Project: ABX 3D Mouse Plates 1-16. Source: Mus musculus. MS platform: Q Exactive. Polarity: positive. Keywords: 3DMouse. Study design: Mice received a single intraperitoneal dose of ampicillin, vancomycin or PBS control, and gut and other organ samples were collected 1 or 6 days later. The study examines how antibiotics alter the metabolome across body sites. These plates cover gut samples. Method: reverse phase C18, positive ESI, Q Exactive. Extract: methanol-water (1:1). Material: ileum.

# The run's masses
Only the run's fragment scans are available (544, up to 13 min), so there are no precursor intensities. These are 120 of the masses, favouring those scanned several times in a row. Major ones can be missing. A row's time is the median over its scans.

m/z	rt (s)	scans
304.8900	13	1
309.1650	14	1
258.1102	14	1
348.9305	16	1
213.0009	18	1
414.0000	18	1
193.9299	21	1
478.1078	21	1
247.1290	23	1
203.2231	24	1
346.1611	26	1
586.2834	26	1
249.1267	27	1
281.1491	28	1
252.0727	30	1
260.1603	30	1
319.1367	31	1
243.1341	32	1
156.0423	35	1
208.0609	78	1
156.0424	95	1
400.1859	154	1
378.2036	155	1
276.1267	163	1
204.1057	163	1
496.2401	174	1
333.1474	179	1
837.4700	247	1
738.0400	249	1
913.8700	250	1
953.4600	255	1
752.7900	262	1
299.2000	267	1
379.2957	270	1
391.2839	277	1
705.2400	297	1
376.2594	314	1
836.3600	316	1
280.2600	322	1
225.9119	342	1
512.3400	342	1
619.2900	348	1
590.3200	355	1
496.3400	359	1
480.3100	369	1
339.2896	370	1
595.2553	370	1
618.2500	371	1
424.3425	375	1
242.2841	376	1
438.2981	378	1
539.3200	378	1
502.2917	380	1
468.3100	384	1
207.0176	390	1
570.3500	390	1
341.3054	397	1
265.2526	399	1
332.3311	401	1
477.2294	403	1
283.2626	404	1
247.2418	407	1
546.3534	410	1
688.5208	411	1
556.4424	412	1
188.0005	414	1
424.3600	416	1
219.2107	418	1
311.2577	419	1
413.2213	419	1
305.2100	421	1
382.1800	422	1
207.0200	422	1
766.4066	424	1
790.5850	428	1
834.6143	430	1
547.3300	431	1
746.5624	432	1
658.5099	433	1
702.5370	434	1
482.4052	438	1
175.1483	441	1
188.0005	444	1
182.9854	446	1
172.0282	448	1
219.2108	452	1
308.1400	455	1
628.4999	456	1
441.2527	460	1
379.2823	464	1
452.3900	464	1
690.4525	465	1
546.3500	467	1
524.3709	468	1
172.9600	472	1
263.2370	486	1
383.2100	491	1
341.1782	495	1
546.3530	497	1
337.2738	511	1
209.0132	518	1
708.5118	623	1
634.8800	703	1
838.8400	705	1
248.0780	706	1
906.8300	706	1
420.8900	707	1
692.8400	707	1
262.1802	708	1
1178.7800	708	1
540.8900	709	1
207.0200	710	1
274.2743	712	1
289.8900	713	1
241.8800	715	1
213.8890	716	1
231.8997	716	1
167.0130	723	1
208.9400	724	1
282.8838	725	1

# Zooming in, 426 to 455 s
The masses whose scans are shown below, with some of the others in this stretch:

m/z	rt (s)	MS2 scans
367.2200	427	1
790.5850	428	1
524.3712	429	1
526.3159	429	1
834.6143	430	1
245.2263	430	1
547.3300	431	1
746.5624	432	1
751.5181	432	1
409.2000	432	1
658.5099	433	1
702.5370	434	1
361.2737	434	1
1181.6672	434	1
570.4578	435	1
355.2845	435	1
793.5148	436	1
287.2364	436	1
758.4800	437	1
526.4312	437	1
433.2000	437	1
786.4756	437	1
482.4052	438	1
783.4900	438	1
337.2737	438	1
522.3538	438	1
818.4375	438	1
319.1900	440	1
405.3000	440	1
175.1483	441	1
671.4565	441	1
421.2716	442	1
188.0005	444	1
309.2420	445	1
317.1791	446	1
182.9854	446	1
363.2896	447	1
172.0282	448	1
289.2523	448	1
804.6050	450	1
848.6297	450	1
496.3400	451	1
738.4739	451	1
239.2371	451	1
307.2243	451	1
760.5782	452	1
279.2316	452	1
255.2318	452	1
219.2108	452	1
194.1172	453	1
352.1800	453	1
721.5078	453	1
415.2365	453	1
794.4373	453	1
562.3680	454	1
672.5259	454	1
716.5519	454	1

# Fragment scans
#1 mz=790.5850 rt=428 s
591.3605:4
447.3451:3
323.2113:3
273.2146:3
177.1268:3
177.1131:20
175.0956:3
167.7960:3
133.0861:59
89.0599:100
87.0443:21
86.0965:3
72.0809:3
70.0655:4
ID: Likely formula C39H80O14 ([M+NH4]+, ion C39H84NO14+). Class: Organooxygen compounds.
Fragment ions: 87.0443 C4H7O2+ | 89.0599 C4H9O2+ | 133.0861 C6H13O3+ | 177.1131 C8H17O4+

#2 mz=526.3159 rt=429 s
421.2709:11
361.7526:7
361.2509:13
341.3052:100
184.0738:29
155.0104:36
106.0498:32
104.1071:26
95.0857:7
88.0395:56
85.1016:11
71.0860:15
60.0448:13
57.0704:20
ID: A weak lead: LPS 18:0, C24H48NO9P, [M+H]+.
Fragment ions: 57.0704 C4H9+ | 60.0448 C2H6NO+ | 71.0860 C5H11+ | 85.1016 C6H13+ | 88.0395 C3H6NO2+ | 95.0857 C7H11+ | 104.1071 C5H14NO+ | 106.0498 C3H8NO3+ | 155.0104 C3H8O5P+ | 184.0738 C5H15NO4P+ | 341.3052 C21H41O3+ | 361.2509 C19H38O4P+ | 421.2709 C21H42O6P+

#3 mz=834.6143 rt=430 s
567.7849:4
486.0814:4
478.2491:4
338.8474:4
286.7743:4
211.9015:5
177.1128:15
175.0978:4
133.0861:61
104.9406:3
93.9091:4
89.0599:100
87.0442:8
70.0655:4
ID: Tentatively CCCCCCCCCCCCCOCCOCCOCCOCCOCCOCCOCCOCCOCCOCCOCCOCCOCCOCCO or a related isomer (C41H84O15, [M+NH4]+).
Fragment ions: 87.0442 C4H7O2+ | 89.0599 C4H9O2+ | 133.0861 C6H13O3+ | 177.1128 C8H17O4+ | 478.2491 C18H40NO13+

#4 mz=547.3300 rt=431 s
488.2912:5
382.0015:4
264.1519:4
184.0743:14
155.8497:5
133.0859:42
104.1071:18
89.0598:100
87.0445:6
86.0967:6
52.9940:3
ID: Tentatively dodecaethylene glycol, OCCOCCOCCOCCOCCOCCOCCOCCOCCOCCOCCOCCO (C24H50O13, [M+H]+). A better scan would help confirm this.
Chance of each structure for C24H50O13 [M+H]+: dodecaethylene glycol, OCCOCCOCCOCCOCCOCCOCCOCCOCCOCCOCCOCCO (58%) | something else (42%)
Fragment ions: 87.0445 C4H7O2+ | 89.0598 C4H9O2+ | 133.0859 C6H13O3+

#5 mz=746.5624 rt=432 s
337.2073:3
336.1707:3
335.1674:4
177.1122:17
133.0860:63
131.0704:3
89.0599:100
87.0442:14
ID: Likely formula C37H76O13 ([M+NH4]+, ion C37H80NO13+). Class: Organooxygen compounds.
Chance of each structure for C37H76O13 [M+NH4]+: CCCCCCCCCCCCCOCCOCCOCCOCCOCCOCCOCCOCCOCCOCCOCCOCCO (46%) | CC(C)CCCCCCCCCCOCCOCCOCCOCCOCCOCCOCCOCCOCCOCCOCCOCCO (4%) | something else (50%)
Fragment ions: 87.0442 C4H7O2+ | 89.0599 C4H9O2+ | 133.0860 C6H13O3+ | 177.1122 C8H17O4+

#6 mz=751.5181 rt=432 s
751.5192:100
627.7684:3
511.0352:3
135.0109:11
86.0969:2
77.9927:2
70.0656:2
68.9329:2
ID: Appears at about the same time as scan 5, and together they fit one molecule, C37H76O13, as [M+NH4]+ there and [M+Na]+ here. Going by this scan only: By mass alone: 86.0969 C5H12N+, 70.0656 C4H8N+. Commonly read as 86.0969 (leucine or isoleucine immonium), 70.0656 (proline immonium), though other structures fit.

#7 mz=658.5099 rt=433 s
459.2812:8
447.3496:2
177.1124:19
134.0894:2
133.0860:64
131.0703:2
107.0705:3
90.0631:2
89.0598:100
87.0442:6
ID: Likely formula C33H68O11 ([M+NH4]+, ion C33H72NO11+). Class: Organooxygen compounds.
Chance of each structure for C33H68O11 [M+NH4]+: C13-Alcohol-10-ethoxylate, CCCCCCCCCCCCCOCCOCCOCCOCCOCCOCCOCCOCCOCCOCCO (23%) | CCCCCCCCCCCC(C)OCCOCCOCCOCCOCCOCCOCCOCCOCCOCCO (20%) | CC(C)CCCCCCCCCCOCCOCCOCCOCCOCCOCCOCCOCCOCCOCCO (5%) | something else (52%)
Fragment ions: 87.0442 C4H7O2+ | 89.0598 C4H9O2+ | 133.0860 C6H13O3+ | 177.1124 C8H17O4+ | 459.2812 C20H43O11+

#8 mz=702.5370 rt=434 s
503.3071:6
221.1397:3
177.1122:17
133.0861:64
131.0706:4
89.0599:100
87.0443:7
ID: Tentative composition C35H76NO12+.
Chance of each structure for C35H72O12 [M+NH4]+: CCCCCCCCCCCCCOCCOCCOCCOCCOCCOCCOCCOCCOCCOCCOCCO (41%) | something else (59%)
Fragment ions: 87.0443 C4H7O2+ | 89.0599 C4H9O2+ | 131.0706 C6H11O3+ | 133.0861 C6H13O3+ | 177.1122 C8H17O4+ | 503.3071 C22H47O12+

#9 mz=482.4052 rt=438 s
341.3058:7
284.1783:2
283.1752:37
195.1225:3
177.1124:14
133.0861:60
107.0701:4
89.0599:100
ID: Likely formula C25H52O7 ([M+NH4]+, ion C25H56NO7+). Class: Organooxygen compounds.
Chance of each structure for C25H52O7 [M+NH4]+: CCCCCCCCCCCCCOCCOCCOCCOCCOCCOCCO (27%) | CCCCCCCCCCCC(C)OCCOCCOCCOCCOCCOCCO (in silico) (8%) | something else (65%)
Fragment ions: 107.0701 C4H11O3+ | 283.1752 C12H27O7+

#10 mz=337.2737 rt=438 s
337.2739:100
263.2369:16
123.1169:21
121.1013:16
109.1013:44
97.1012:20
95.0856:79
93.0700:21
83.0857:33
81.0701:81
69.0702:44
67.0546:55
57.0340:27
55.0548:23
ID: Composition C21H37O3+; not identified further.
Fragment ions: 55.0548 C4H7+ | 57.0340 C3H5O+ | 67.0546 C5H7+ | 69.0702 C5H9+ | 81.0701 C6H9+ | 83.0857 C6H11+ | 93.0700 C7H9+ | 95.0856 C7H11+ | 97.1012 C7H13+ | 109.1013 C8H13+ | 121.1013 C9H13+ | 123.1169 C9H15+ | 263.2369 C18H31O+ | 337.2739 precursor

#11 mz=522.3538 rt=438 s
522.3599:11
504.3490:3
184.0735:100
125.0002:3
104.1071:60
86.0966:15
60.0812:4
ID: LPC 18:1, C26H52NO7P, [M+H]+; lysophosphatidylcholine by its class-specific fragments.
Fragment ions: 86.0966 C5H12N+ | 104.1071 C5H14NO+ | 184.0735 C5H15NO4P+ | 522.3599 precursor

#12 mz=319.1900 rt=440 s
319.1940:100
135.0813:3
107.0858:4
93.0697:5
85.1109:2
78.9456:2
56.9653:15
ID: By mass alone: 107.0858 C8H11+, 93.0697 C7H9+.

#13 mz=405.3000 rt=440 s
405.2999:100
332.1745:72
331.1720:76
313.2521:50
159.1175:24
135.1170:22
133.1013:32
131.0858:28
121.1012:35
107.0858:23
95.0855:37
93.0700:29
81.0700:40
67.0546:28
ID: Composition C25H41O4+; not identified further. Class: Glycerolipids.
Fragment ions: 67.0546 C5H7+ | 81.0700 C6H9+ | 93.0700 C7H9+ | 95.0855 C7H11+ | 107.0858 C8H11+ | 121.1012 C9H13+ | 131.0858 C10H11+ | 133.1013 C10H13+ | 135.1170 C10H15+ | 159.1175 C12H15+ | 313.2521 C22H33O+ | 405.2999 precursor

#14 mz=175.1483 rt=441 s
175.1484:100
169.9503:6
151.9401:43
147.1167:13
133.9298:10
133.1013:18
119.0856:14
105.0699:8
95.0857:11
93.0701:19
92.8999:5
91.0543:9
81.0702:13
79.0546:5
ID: Composition C13H19+; not identified further.
Fragment ions: 79.0546 C6H7+ | 81.0702 C6H9+ | 91.0543 C7H7+ | 93.0701 C7H9+ | 95.0857 C7H11+ | 105.0699 C8H9+ | 119.0856 C9H11+ | 133.1013 C10H13+ | 147.1167 C11H15+ | 175.1484 precursor

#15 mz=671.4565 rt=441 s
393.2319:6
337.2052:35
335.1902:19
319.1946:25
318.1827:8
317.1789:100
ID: Tentative formulas, best first: C37H69O6P2+ 0.31.

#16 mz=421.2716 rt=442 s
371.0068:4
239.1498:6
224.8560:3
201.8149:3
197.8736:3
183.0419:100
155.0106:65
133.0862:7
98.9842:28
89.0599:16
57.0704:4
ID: Tentative formulas, best first: C21H42O6P+ 0.76; C26H38NaO3+ 0.10. Top candidate: [M+H]+ of C21H41O6P. If C21H42O6P+: fragment formulas: 183.0419 C5H12O5P+, 155.0106 C3H8O5P+, 98.9842 H4O4P+.

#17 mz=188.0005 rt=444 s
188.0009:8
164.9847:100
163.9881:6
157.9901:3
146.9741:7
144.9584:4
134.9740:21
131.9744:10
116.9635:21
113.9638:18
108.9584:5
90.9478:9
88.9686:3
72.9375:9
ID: Reads as inorganic or metal-containing ion.

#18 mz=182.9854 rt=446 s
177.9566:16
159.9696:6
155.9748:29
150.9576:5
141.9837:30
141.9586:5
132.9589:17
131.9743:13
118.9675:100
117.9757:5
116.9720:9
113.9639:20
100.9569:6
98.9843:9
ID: Reads as inorganic or metal-containing ion.

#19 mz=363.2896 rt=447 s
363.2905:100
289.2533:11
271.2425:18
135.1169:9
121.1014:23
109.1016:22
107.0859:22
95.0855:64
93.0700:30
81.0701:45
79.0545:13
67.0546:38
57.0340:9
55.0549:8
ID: Composition C23H39O3+; not identified further.
Fragment ions: 55.0549 C4H7+ | 57.0340 C3H5O+ | 67.0546 C5H7+ | 79.0545 C6H7+ | 81.0701 C6H9+ | 93.0700 C7H9+ | 95.0855 C7H11+ | 107.0859 C8H11+ | 109.1016 C8H13+ | 121.1014 C9H13+ | 135.1169 C10H15+ | 271.2425 C20H31+ | 289.2533 C20H33O+ | 363.2905 precursor

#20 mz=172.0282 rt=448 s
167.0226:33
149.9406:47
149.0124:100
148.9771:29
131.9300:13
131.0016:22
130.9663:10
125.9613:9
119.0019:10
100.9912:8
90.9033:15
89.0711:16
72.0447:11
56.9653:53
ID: Probably not a sample metabolite as such: calcium adduct ion, CaC6H9N2Na+.

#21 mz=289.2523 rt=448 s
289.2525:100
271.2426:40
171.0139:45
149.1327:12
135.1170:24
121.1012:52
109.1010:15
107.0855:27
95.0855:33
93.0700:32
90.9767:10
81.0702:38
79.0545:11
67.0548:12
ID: Likely formula C20H34O2 ([M+H-H2O]+, ion C20H33O+). Class: Fatty Acyls.
Fragment ions: 67.0548 C5H7+ | 79.0545 C6H7+ | 81.0702 C6H9+ | 93.0700 C7H9+ | 95.0855 C7H11+ | 107.0855 C8H11+ | 109.1010 C8H13+ | 121.1012 C9H13+ | 135.1170 C10H15+ | 149.1327 C11H17+ | 271.2426 C20H31+ | 289.2525 precursor

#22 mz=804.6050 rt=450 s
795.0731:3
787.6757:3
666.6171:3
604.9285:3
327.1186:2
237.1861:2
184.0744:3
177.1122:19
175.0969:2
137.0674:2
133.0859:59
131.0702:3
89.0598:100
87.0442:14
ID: By mass alone: 133.0859 C6H13O3+, 89.0598 C4H9O2+, 87.0442 C4H7O2+. Commonly read as 133.0859 (polyethylene glycol unit), 89.0598 (polyethylene glycol unit), though other structures fit.

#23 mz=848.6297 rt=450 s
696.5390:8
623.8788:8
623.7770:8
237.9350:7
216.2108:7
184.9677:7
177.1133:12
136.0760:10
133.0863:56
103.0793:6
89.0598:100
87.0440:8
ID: Likely formula C42H86O15 ([M+NH4]+, ion C42H90NO15+). Class: Organooxygen compounds.
Chance of each structure for C42H86O15 [M+NH4]+: CCCCCCCCCCCCCCOCCOCCOCCOCCOCCOCCOCCOCCOCCOCCOCCOCCOCCOCCO (47%) | something else (53%)
Fragment ions: 87.0440 C4H7O2+ | 89.0598 C4H9O2+ | 133.0863 C6H13O3+ | 177.1133 C8H17O4+

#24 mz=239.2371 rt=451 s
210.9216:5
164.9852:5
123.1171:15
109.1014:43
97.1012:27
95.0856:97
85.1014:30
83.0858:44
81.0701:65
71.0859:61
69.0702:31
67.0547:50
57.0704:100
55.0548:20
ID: Composition C16H31O+; not identified further. Class: Fatty Acyls.
Fragment ions: 55.0548 C4H7+ | 57.0704 C4H9+ | 67.0547 C5H7+ | 69.0702 C5H9+ | 71.0859 C5H11+ | 81.0701 C6H9+ | 83.0858 C6H11+ | 85.1014 C6H13+ | 95.0856 C7H11+ | 97.1012 C7H13+ | 109.1014 C8H13+ | 123.1171 C9H15+

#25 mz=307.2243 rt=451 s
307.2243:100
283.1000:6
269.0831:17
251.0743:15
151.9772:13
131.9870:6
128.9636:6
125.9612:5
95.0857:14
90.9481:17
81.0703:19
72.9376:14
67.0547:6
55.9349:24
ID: Composition C17H32NaO3+; not identified further. This ion alone may not settle the call.

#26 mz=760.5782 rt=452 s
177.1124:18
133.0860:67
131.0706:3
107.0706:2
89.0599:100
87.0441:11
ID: Tentatively CCCCCCCCCCCCCCOCCOCCOCCOCCOCCOCCOCCOCCOCCOCCOCCOCCO or a related isomer (C38H78O13, [M+NH4]+). Class: Organooxygen compounds.
Fragment ions: 87.0441 C4H7O2+ | 89.0599 C4H9O2+ | 133.0860 C6H13O3+ | 177.1124 C8H17O4+

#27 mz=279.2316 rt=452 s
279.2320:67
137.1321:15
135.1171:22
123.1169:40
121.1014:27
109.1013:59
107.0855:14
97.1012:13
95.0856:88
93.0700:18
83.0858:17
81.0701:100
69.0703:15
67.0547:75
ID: Composition C18H31O2+; not identified further. Class: Fatty Acyls.
Fragment ions: 67.0547 C5H7+ | 69.0703 C5H9+ | 81.0701 C6H9+ | 83.0858 C6H11+ | 93.0700 C7H9+ | 95.0856 C7H11+ | 97.1012 C7H13+ | 107.0855 C8H11+ | 109.1013 C8H13+ | 121.1014 C9H13+ | 123.1169 C9H15+ | 135.1171 C10H15+ | 137.1321 C10H17+ | 279.2320 precursor

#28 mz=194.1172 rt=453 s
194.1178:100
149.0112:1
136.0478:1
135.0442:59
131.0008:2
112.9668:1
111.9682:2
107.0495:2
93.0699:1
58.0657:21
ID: Tentatively (4-carboxyphenyl)methyl-trimethylazanium, C[N+](C)(C)Cc1ccc(C(=O)O)cc1 (C11H16NO2, [M]+).
Chance of each structure for C11H16NO2 [M]+: (4-carboxyphenyl)methyl-trimethylazanium, C[N+](C)(C)Cc1ccc(C(=O)O)cc1 (58%) | (3-carboxyphenyl)methyl-trimethylazanium, C[N+](C)(C)Cc1cccc(C(=O)O)c1 (6%) | something else (36%)
Fragment ions: 58.0657 C3H8N+ | 135.0442 C8H7O2+ | 194.1178 precursor

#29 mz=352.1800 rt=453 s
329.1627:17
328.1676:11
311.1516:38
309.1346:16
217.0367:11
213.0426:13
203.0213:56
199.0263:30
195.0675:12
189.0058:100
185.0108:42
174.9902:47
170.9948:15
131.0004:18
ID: Reads as metal adduct ion.

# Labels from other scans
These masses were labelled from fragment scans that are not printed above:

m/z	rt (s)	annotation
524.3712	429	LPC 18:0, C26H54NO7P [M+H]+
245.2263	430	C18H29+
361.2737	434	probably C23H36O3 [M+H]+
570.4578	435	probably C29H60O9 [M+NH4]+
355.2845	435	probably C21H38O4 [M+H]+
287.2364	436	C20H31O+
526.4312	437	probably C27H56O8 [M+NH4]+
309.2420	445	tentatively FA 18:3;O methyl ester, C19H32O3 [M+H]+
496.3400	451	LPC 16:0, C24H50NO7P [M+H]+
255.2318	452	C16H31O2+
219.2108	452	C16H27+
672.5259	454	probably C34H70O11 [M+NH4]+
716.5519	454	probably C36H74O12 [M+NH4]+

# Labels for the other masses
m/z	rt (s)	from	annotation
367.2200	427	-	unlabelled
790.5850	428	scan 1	probably C39H80O14 [M+NH4]+
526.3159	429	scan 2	tentatively LPS 18:0, C24H48NO9P [M+H]+
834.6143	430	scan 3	tentatively CCCCCCCCCCCCCOCCOCCOCCOCCOCCOCCOCCOCCOCCOCCOCCOCCOCCOCCO or an isomer, C41H84O15 [M+NH4]+, usually a lab contaminant
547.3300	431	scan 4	tentatively dodecaethylene glycol, C24H50O13 [M+H]+, usually a lab contaminant
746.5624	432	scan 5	probably C37H76O13 [M+NH4]+
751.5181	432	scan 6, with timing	probably [M+Na]+ of the molecule that gives 746.5624 (C37H76O13)
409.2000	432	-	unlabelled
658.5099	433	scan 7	probably C33H68O11 [M+NH4]+
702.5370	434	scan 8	tentatively C35H76NO12+
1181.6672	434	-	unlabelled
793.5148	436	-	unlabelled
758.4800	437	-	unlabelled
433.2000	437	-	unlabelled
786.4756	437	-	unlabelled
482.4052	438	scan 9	probably C25H52O7 [M+NH4]+
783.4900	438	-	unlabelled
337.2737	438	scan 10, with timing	probably [M+H-H2O]+ of the molecule that gives 355.2845 (C21H38O4)
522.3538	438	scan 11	LPC 18:1, C26H52NO7P [M+H]+
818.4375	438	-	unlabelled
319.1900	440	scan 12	unlabelled
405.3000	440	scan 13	C25H41O4+
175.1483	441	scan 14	C13H19+
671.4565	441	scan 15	unlabelled
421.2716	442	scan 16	unlabelled
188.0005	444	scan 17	probably an inorganic or metal-containing ion
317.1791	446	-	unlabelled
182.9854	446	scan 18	probably an inorganic or metal-containing ion
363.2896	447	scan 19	C23H39O3+
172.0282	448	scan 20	probably a calcium adduct ion
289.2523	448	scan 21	probably C20H34O2 [M+H-H2O]+
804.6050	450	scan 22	unlabelled
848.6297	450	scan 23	probably C42H86O15 [M+NH4]+
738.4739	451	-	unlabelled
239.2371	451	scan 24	C16H31O+
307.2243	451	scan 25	probably C17H32NaO3+
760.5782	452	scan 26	tentatively CCCCCCCCCCCCCCOCCOCCOCCOCCOCCOCCOCCOCCOCCOCCOCCOCCO or an isomer, C38H78O13 [M+NH4]+, usually a lab contaminant
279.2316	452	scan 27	C18H31O2+
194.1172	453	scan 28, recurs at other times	tentatively (4-carboxyphenyl)methyl-trimethylazanium, C11H16NO2 [M]+, usually a lab contaminant (perhaps background, or a peak's tail)
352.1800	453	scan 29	probably a metal adduct ion
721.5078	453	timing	probably [M+Na]+ of the molecule that gives 716.5519 (C36H74O12)
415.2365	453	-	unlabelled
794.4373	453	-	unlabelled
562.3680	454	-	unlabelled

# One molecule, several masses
- At 432 s, 2 masses probably come from one molecule, C37H76O13: 746.5624 [M+NH4]+ and 751.5181 [M+Na]+.
- At 435 s, 2 masses probably come from one molecule, C21H38O4: 355.2845 [M+H]+ and 337.2737 [M+H-H2O]+.
- At 454 s, 2 masses probably come from one molecule, C36H74O12: 716.5519 [M+NH4]+ and 721.5078 [M+Na]+.